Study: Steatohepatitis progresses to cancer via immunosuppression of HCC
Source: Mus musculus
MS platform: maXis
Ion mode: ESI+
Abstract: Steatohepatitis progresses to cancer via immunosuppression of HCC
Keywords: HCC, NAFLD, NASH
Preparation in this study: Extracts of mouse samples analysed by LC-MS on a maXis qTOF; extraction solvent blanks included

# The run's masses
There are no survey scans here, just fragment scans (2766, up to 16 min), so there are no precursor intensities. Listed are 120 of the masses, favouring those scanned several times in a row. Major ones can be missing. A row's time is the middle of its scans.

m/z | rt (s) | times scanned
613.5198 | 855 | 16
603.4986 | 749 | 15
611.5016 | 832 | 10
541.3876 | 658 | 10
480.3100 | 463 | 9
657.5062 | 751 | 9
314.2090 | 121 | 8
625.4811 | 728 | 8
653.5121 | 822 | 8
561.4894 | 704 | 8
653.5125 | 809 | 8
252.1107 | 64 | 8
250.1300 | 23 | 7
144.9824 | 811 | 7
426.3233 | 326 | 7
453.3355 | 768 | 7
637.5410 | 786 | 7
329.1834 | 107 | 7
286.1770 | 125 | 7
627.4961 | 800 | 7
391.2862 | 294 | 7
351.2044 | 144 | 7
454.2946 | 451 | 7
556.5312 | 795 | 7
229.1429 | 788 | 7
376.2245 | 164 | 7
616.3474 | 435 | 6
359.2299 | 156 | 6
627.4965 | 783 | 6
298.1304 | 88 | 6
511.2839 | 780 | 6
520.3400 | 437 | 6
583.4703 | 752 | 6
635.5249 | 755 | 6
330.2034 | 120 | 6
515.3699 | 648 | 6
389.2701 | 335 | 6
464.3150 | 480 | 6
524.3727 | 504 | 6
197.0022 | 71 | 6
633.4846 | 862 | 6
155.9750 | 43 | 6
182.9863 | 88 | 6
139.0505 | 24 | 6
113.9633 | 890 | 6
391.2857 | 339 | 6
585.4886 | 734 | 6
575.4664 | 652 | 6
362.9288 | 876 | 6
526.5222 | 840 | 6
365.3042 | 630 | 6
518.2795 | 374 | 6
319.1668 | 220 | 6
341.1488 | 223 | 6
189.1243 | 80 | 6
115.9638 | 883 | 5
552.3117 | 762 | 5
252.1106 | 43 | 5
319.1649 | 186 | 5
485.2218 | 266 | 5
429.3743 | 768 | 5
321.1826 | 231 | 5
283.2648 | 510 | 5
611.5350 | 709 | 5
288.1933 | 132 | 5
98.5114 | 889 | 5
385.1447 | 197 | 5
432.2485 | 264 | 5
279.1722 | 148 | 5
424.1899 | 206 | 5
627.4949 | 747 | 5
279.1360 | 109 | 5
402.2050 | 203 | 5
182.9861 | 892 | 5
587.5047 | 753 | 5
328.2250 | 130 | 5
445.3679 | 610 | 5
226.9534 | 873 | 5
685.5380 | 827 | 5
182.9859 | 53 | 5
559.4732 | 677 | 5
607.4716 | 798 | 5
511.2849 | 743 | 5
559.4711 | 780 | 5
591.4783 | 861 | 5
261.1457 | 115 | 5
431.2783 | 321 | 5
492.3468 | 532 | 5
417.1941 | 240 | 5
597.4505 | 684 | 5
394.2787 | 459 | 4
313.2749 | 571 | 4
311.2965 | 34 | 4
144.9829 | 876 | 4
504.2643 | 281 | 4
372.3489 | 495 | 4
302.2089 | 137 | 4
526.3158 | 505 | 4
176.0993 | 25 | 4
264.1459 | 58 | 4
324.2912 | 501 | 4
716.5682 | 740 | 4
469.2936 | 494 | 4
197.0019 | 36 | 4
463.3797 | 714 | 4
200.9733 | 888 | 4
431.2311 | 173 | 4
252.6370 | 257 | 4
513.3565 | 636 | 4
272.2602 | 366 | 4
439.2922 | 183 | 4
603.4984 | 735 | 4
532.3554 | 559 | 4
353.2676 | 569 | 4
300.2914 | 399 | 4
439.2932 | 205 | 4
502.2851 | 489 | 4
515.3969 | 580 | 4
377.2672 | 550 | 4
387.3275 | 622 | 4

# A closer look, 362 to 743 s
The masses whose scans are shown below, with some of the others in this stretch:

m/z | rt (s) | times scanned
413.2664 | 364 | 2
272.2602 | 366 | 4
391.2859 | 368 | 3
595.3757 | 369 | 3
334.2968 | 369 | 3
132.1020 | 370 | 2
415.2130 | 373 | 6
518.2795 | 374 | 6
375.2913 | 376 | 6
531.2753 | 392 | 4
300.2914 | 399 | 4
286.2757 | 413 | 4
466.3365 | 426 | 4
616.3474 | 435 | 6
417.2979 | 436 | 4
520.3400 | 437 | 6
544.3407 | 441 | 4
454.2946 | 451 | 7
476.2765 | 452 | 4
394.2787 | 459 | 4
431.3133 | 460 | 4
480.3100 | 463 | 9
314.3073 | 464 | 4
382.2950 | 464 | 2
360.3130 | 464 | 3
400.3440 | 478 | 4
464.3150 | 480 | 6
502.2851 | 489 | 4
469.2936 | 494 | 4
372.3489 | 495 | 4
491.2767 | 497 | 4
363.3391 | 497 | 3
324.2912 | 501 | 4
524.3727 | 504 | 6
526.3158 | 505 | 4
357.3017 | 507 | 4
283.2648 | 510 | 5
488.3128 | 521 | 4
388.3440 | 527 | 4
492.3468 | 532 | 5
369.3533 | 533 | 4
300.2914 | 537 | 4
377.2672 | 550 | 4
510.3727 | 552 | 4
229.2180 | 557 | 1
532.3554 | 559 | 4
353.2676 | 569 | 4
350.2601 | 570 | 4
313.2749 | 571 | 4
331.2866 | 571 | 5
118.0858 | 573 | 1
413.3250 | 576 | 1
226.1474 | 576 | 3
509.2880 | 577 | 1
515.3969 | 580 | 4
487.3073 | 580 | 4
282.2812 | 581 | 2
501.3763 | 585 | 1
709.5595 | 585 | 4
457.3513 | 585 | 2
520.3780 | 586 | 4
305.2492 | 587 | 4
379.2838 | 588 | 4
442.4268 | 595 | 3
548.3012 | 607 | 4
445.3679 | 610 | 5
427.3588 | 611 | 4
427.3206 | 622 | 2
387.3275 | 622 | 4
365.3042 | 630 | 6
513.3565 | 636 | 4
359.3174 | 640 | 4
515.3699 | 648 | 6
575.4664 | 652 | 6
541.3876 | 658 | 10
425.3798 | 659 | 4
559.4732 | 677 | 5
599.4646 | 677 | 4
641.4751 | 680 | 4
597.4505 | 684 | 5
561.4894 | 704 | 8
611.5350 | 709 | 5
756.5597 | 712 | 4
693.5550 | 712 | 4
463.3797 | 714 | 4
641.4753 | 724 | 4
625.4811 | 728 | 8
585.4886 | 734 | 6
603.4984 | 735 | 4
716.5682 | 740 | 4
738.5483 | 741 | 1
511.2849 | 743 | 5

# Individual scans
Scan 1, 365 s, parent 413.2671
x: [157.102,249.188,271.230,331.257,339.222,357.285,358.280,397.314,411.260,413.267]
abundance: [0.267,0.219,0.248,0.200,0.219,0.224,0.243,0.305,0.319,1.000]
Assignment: Best ion formula, uncertain: C24H38NaO4+. This scan alone may not settle the call. Some main peaks are unassigned, so the spectrum may be mixed.

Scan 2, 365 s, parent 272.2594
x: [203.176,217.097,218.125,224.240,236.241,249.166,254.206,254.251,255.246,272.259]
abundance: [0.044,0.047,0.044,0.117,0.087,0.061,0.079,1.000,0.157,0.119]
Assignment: Ion formula C16H34NO2+; adduct and structure open. This scan alone may not settle the call.

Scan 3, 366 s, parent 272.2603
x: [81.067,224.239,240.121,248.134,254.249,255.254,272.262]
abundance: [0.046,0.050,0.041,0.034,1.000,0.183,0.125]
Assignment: C16H34NO2+; most likely C16H33NO2 as [M+H]+. No structure assigned. This scan alone may not settle the call.
Fragment ions: 224.239 C15H30N+ (loss of CH4O2) | 254.249 C16H32NO+ (loss of H2O) | 272.262 C16H34NO2+ precursor
Structure candidates for C16H33NO2 [M+H]+, most likely first: 3-dehydrohexadecasphinganine, CCCCCCCCCCCCCC(=O)C(N)CO (0.11) | none of these (0.89)

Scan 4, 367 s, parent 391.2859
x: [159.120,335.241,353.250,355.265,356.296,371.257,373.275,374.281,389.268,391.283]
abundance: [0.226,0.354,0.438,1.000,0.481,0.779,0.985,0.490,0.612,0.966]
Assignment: C24H39O4+; most likely C24H38O4 as [M+H]+. No structure assigned.

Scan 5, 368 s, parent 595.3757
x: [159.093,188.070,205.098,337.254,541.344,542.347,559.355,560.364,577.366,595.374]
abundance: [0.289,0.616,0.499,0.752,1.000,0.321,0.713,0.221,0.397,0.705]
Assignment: [M+H]+ of C35H50N2O6; best candidate, uncertain: Trp-CA, CC(CCC(=O)NC(Cc1c[nH]c2ccccc12)C(=O)O)C1CCC2C3C(O)CC4CC(O)CCC4(C)C3CC(O)C12C. Class: Steroids and steroid derivatives.
Fragment ions: 159.093 C10H11N2+ | 188.070 C11H10NO2+ | 205.098 C11H13N2O2+ | 337.254 C24H33O+ | 541.344 C35H45N2O3+ (loss of 3 H2O) | 559.355 C35H47N2O4+ (loss of 2 H2O) | 560.364 C35H48N2O4+• | 577.366 C35H49N2O5+ (loss of H2O) | 595.374 C35H51N2O6+ precursor
Structure candidates for C35H50N2O6 [M+H]+, most likely first: Trp-CA, CC(CCC(=O)NC(Cc1c[nH]c2ccccc12)C(=O)O)C1CCC2C3C(O)CC4CC(O)CCC4(C)C3CC(O)C12C (0.67) | CC(CCC(=O)n1cc(CC(N)C(=O)O)c2ccccc21)C1CCC2C3C(O)CC4CC(O)CCC4(C)C3CC(O)C12C (0.04) | none of these (0.29)

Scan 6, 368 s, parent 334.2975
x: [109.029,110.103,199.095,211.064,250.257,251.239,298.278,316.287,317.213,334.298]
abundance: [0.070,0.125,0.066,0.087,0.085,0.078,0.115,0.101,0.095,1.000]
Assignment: Best ion formula, uncertain: C18H40NO4+. This scan alone may not settle the call.

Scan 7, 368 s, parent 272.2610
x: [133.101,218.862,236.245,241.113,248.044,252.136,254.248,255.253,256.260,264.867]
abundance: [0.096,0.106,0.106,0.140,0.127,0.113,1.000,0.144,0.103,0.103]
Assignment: C16H34NO2+; most likely C16H33NO2 as [M+H]+. No structure assigned. This scan alone may not settle the call.
Fragment ions: 133.101 C10H13+ | 254.248 C16H32NO+ (loss of H2O)

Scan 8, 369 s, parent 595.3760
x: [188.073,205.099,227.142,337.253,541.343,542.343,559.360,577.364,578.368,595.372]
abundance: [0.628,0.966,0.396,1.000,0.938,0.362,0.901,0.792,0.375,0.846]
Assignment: [M+H]+ of C35H50N2O6; best candidate, uncertain: Trp-CA, CC(CCC(=O)NC(Cc1c[nH]c2ccccc12)C(=O)O)C1CCC2C3C(O)CC4CC(O)CCC4(C)C3CC(O)C12C. Class: Steroids and steroid derivatives.
Fragment ions: 205.099 C11H13N2O2+ | 337.253 C24H33O+ | 541.343 C35H45N2O3+ (loss of 3 H2O) | 577.364 C35H49N2O5+ (loss of H2O) | 595.372 C35H51N2O6+ precursor
Structure candidates for C35H50N2O6 [M+H]+, most likely first: Trp-CA, CC(CCC(=O)NC(Cc1c[nH]c2ccccc12)C(=O)O)C1CCC2C3C(O)CC4CC(O)CCC4(C)C3CC(O)C12C (0.64) | CC(CCC(=O)n1cc(CC(N)C(=O)O)c2ccccc21)C1CCC2C3C(O)CC4CC(O)CCC4(C)C3CC(O)C12C (0.04) | none of these (0.32)

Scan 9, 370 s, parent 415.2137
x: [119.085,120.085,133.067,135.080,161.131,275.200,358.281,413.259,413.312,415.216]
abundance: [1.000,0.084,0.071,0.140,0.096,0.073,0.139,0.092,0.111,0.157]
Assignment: C24H31O6+; most likely C24H30O6 as [M+H]+. No structure assigned.
Fragment ions: 119.085 C9H11+ | 135.080 C9H11O+ | 275.200 C18H27O2+ | 415.216 C24H31O6+ precursor

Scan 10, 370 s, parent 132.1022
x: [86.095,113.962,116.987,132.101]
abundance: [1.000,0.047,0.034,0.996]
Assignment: Best ion formula, uncertain: C6H14NO2+. This scan alone may not settle the call.

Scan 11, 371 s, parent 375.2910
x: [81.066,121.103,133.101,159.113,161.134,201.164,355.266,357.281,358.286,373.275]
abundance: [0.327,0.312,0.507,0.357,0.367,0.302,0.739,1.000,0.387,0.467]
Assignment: Ion formula C24H39O3+; adduct and structure open.

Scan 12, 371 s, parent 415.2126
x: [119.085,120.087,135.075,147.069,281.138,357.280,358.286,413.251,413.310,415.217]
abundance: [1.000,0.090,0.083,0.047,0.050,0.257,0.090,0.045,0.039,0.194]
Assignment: C24H31O6+; most likely C24H30O6 as [M+H]+. No structure assigned.
Fragment ions: 119.085 C9H11+ | 281.138 C15H21O5+ | 415.217 C24H31O6+ precursor
Structure candidates for C24H30O6 [M+H]+, most likely first: Austinoneol, C=C1C2(C)CC3=C(C)C4(C=CC(=O)OC4(C)C)CCC3(C)C1(C(=O)OC)C(=O)C2O (0.14) | none of these (0.86)

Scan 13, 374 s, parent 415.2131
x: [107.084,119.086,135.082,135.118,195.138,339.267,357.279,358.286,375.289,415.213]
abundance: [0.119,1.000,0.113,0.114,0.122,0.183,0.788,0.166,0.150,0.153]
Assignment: Best ion formula, uncertain: C24H31O6+.

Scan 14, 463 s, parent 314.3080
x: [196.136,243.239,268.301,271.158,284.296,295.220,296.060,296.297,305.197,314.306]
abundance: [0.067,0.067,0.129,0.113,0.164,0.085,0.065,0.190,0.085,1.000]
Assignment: Ion formula C19H40NO2+; adduct and structure open. This scan alone may not settle the call.

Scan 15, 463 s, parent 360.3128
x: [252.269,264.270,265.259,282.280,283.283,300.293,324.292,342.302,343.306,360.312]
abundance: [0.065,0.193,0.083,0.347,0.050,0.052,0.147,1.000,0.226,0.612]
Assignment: Tentative: Cer 20:0;O3 (C20H41NO4, [M+H]+). Belongs to ceramide.
Fragment ions: 252.269 C17H34N+ | 264.270 C18H34N+ | 282.280 C18H36NO+ (loss of C2H6O3) | 324.292 C20H38NO2+ (loss of 2 H2O) | 342.302 C20H40NO3+ (loss of H2O) | 360.312 C20H42NO4+ precursor

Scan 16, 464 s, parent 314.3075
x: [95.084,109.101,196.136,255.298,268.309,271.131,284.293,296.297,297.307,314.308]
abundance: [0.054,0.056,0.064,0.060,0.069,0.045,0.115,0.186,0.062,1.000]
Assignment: Best ion formula, uncertain: C19H40NO2+.

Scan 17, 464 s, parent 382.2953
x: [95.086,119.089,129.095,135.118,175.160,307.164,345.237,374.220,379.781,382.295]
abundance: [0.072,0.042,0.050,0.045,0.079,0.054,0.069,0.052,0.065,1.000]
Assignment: Appears at about the same time as scan 15, and together they fit one molecule, C20H41NO4, as [M+H]+ there and [M+Na]+ here. Without that clue: Best ion formula, uncertain: C22H40NO4+.

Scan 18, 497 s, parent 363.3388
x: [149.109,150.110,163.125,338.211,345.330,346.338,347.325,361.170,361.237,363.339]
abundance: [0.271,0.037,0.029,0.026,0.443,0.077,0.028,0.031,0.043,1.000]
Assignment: Best ion formula, uncertain: C23H43N2O+. This scan alone may not settle the call.

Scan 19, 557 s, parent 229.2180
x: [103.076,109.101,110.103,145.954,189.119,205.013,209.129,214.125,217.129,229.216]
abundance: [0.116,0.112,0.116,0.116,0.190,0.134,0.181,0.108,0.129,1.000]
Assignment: Best ion formula, uncertain: C14H29O2+. This scan alone may not settle the call.

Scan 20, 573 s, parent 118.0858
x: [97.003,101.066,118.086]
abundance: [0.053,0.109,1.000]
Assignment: Ion formula C5H12NO2+; adduct and structure open. This scan alone may not settle the call.

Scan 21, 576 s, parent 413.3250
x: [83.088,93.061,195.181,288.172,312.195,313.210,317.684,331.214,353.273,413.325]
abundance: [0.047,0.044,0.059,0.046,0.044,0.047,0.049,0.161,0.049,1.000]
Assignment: Ion formula C22H46NaO5+; adduct and structure open. Another ion of the same compound would help confirm this.

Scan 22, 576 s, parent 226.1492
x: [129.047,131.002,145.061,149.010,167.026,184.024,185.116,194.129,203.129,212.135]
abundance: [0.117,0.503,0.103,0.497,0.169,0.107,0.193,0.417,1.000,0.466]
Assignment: No annotation.

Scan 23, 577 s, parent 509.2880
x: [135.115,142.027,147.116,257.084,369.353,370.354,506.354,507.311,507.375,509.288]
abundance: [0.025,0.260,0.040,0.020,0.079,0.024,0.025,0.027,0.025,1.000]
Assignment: Best ion formula, uncertain: C29H42NaO6+. This scan alone may not settle the call.
Fragment ions: 142.027 C6H6O4+• | 509.288 C29H42NaO6+ precursor

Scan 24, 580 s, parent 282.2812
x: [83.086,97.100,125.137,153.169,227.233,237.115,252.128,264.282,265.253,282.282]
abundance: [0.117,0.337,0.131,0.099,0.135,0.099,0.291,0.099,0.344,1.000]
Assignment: Ion formula C18H36NO+; adduct and structure open. This scan alone may not settle the call.

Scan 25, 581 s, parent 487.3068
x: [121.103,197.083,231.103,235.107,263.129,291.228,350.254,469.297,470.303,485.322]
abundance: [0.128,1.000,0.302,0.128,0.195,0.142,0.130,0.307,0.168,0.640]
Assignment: Ion formula C29H43O6+; adduct and structure open. This scan alone may not settle the call. Some main peaks are unassigned, so the spectrum may be mixed.

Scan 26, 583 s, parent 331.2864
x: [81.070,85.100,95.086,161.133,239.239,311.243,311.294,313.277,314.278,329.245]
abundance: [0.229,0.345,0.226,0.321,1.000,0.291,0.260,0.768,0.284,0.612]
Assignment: Best ion formula, uncertain: C19H39O4+.

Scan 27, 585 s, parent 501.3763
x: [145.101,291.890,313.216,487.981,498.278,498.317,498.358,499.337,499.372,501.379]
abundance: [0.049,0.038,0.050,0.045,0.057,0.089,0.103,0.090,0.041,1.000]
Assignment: Low-mass fragments fit 145.101 C11H13+.

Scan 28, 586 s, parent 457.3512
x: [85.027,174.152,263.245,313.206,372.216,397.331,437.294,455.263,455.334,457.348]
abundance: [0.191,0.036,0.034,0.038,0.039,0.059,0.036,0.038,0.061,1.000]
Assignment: Losses from the precursor: C2H4O2 to 397.331.

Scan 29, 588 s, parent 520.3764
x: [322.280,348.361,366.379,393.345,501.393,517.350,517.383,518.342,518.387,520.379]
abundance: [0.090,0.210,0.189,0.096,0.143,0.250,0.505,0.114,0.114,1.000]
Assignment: Best ion formula, uncertain: C27H55NO6P+. This scan alone may not settle the call.

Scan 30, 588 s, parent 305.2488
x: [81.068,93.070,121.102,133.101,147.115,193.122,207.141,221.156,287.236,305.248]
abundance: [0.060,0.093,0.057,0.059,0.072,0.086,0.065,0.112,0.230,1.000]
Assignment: Ion formula C20H33O2+; adduct and structure open.

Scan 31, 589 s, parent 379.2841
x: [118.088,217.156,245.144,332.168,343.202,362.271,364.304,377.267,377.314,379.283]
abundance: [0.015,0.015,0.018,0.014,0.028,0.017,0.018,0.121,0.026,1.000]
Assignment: Best ion formula, uncertain: C21H40NaO4+. Another ion of the same compound would help confirm this.

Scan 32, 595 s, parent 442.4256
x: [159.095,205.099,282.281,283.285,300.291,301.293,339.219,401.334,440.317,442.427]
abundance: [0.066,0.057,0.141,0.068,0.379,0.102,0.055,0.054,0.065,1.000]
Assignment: Best ion formula, uncertain: C27H56NO3+.

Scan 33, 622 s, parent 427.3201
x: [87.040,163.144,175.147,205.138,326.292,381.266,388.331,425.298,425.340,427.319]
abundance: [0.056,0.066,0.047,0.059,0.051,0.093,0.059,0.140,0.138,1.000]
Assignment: Low-mass fragments fit 163.144 C7H19N2O2+.

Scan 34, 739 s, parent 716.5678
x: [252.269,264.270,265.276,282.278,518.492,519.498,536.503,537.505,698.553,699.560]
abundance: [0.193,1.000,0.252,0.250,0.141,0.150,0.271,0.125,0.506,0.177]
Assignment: C40H78NO9+; most likely C40H77NO9 as [M+H]+. No structure assigned. Class: Sphingolipids.
Fragment ions: 252.269 C17H34N+ | 264.270 C18H34N+ | 282.278 C18H36NO+ | 518.492 C34H64NO2+ | 536.503 C34H66NO3+

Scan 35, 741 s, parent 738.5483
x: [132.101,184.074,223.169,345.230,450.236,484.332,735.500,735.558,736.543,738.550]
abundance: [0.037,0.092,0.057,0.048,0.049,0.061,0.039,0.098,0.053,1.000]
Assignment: Appears at about the same time as scan 34, and together they fit one molecule, C40H77NO9, as [M+H]+ there and [M+Na]+ here. Going by this scan only: Lipid: PC O-34:5 (C42H76NO7P, [M+H]+).
Fragment ions: 132.101 C6H14NO2+ | 184.074 C5H15NO4P+ | 223.169 C14H23O2+ | 484.332 C27H49O5P+• | 738.550 C42H77NO7P+ precursor

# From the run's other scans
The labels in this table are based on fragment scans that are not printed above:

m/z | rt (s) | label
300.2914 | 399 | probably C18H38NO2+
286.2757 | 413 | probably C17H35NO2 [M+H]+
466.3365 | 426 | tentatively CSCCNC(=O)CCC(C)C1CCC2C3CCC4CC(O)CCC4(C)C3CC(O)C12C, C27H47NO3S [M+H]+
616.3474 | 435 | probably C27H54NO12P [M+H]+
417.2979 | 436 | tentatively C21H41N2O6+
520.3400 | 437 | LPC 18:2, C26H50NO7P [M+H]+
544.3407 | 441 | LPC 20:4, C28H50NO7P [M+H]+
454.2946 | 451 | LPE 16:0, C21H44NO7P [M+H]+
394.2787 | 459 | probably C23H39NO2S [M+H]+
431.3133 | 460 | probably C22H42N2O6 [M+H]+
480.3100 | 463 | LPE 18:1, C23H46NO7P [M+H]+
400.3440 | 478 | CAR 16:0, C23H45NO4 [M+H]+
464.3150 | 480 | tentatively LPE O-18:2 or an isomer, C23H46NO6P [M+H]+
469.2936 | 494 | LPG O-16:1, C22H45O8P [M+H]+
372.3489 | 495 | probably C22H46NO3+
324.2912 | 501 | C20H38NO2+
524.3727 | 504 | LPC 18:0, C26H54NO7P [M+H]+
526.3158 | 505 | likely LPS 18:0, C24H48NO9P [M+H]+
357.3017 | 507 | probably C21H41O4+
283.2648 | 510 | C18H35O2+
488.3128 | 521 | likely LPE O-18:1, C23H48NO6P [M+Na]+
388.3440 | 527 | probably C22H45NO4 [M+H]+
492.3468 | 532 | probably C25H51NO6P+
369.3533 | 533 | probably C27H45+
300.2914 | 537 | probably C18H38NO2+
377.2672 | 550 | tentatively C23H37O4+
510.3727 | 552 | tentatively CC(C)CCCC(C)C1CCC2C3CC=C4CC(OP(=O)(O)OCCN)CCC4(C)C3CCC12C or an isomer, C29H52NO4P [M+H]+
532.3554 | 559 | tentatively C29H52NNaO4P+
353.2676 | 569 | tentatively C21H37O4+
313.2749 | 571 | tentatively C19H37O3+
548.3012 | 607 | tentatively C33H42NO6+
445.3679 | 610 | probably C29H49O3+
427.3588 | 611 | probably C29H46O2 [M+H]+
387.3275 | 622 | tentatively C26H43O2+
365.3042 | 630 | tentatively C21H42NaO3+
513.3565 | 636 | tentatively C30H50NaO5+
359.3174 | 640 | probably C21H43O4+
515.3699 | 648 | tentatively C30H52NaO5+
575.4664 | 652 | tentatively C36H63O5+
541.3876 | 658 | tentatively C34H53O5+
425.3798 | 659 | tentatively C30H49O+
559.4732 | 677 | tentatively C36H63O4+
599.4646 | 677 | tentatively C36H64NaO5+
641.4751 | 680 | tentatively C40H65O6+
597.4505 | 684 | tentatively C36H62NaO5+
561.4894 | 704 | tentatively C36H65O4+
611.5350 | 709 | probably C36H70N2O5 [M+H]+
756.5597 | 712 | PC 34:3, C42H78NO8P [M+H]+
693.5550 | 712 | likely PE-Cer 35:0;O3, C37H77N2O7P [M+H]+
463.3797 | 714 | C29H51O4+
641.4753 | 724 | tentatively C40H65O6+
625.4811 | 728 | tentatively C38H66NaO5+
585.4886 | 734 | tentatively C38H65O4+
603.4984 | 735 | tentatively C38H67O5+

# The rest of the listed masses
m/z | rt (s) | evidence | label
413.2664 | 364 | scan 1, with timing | probably [M+Na]+ of the molecule that gives 391.2859 (C24H38O4)
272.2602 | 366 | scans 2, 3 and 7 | probably C16H33NO2 [M+H]+
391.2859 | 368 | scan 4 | probably C24H38O4 [M+H]+
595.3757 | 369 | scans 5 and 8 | tentatively Trp-CA, C35H50N2O6 [M+H]+
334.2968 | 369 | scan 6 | tentatively C18H40NO4+
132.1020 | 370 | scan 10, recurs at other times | tentatively C6H14NO2+ (perhaps background, or a peak's tail)
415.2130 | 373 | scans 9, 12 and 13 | probably C24H30O6 [M+H]+
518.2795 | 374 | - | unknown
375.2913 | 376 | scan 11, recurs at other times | probably C24H39O3+ (perhaps background, or a peak's tail)
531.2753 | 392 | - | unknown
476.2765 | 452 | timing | probably [M+Na]+ of the molecule that gives 454.2946 (LPE 16:0)
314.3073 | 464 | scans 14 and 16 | probably C19H40NO2+
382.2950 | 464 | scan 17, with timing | tentatively C22H40NO4+, though it may just be [M+Na]+ of the molecule that gives 360.3130 (tentatively Cer 20:0;O3 or an isomer)
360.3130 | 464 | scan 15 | tentatively Cer 20:0;O3 or an isomer, C20H41NO4 [M+H]+
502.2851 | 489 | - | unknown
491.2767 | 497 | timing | probably [M+Na]+ of the molecule that gives 469.2936 (LPG O-16:1)
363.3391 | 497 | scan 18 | tentatively C23H43N2O+
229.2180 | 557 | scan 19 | tentatively C14H29O2+
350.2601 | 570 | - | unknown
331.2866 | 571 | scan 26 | tentatively C19H39O4+
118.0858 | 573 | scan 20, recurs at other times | probably C5H12NO2+ (perhaps background, or a peak's tail)
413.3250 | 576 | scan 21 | probably C22H46NaO5+
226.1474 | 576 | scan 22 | unknown
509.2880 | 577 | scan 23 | tentatively C29H42NaO6+
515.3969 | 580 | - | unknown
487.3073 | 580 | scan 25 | probably C29H43O6+ (the spectrum may be mixed)
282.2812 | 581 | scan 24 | probably C18H36NO+
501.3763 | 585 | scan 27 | unknown
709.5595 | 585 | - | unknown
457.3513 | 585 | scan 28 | unknown
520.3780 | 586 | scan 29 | tentatively C27H55NO6P+
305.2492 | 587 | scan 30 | probably C20H33O2+
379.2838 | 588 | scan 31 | tentatively C21H40NaO4+
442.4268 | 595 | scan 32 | tentatively C27H56NO3+
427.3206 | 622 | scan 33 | unknown
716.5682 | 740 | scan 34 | probably C40H77NO9 [M+H]+
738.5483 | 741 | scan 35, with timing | PC O-34:5, C42H76NO7P [M+H]+, though it may just be [M+Na]+ of the molecule that gives 716.5682 (C40H77NO9)
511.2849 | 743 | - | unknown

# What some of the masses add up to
- At 368 s, 2 masses probably come from one molecule, C24H38O4: 391.2859 [M+H]+ and 413.2664 [M+Na]+.
- At 451 s, 2 masses probably come from one molecule, LPE 16:0 (C21H44NO7P): 454.2946 [M+H]+ and 476.2765 [M+Na]+.
- At 494 s, 2 masses probably come from one molecule, LPG O-16:1 (C22H45O8P): 469.2936 [M+H]+ and 491.2767 [M+Na]+.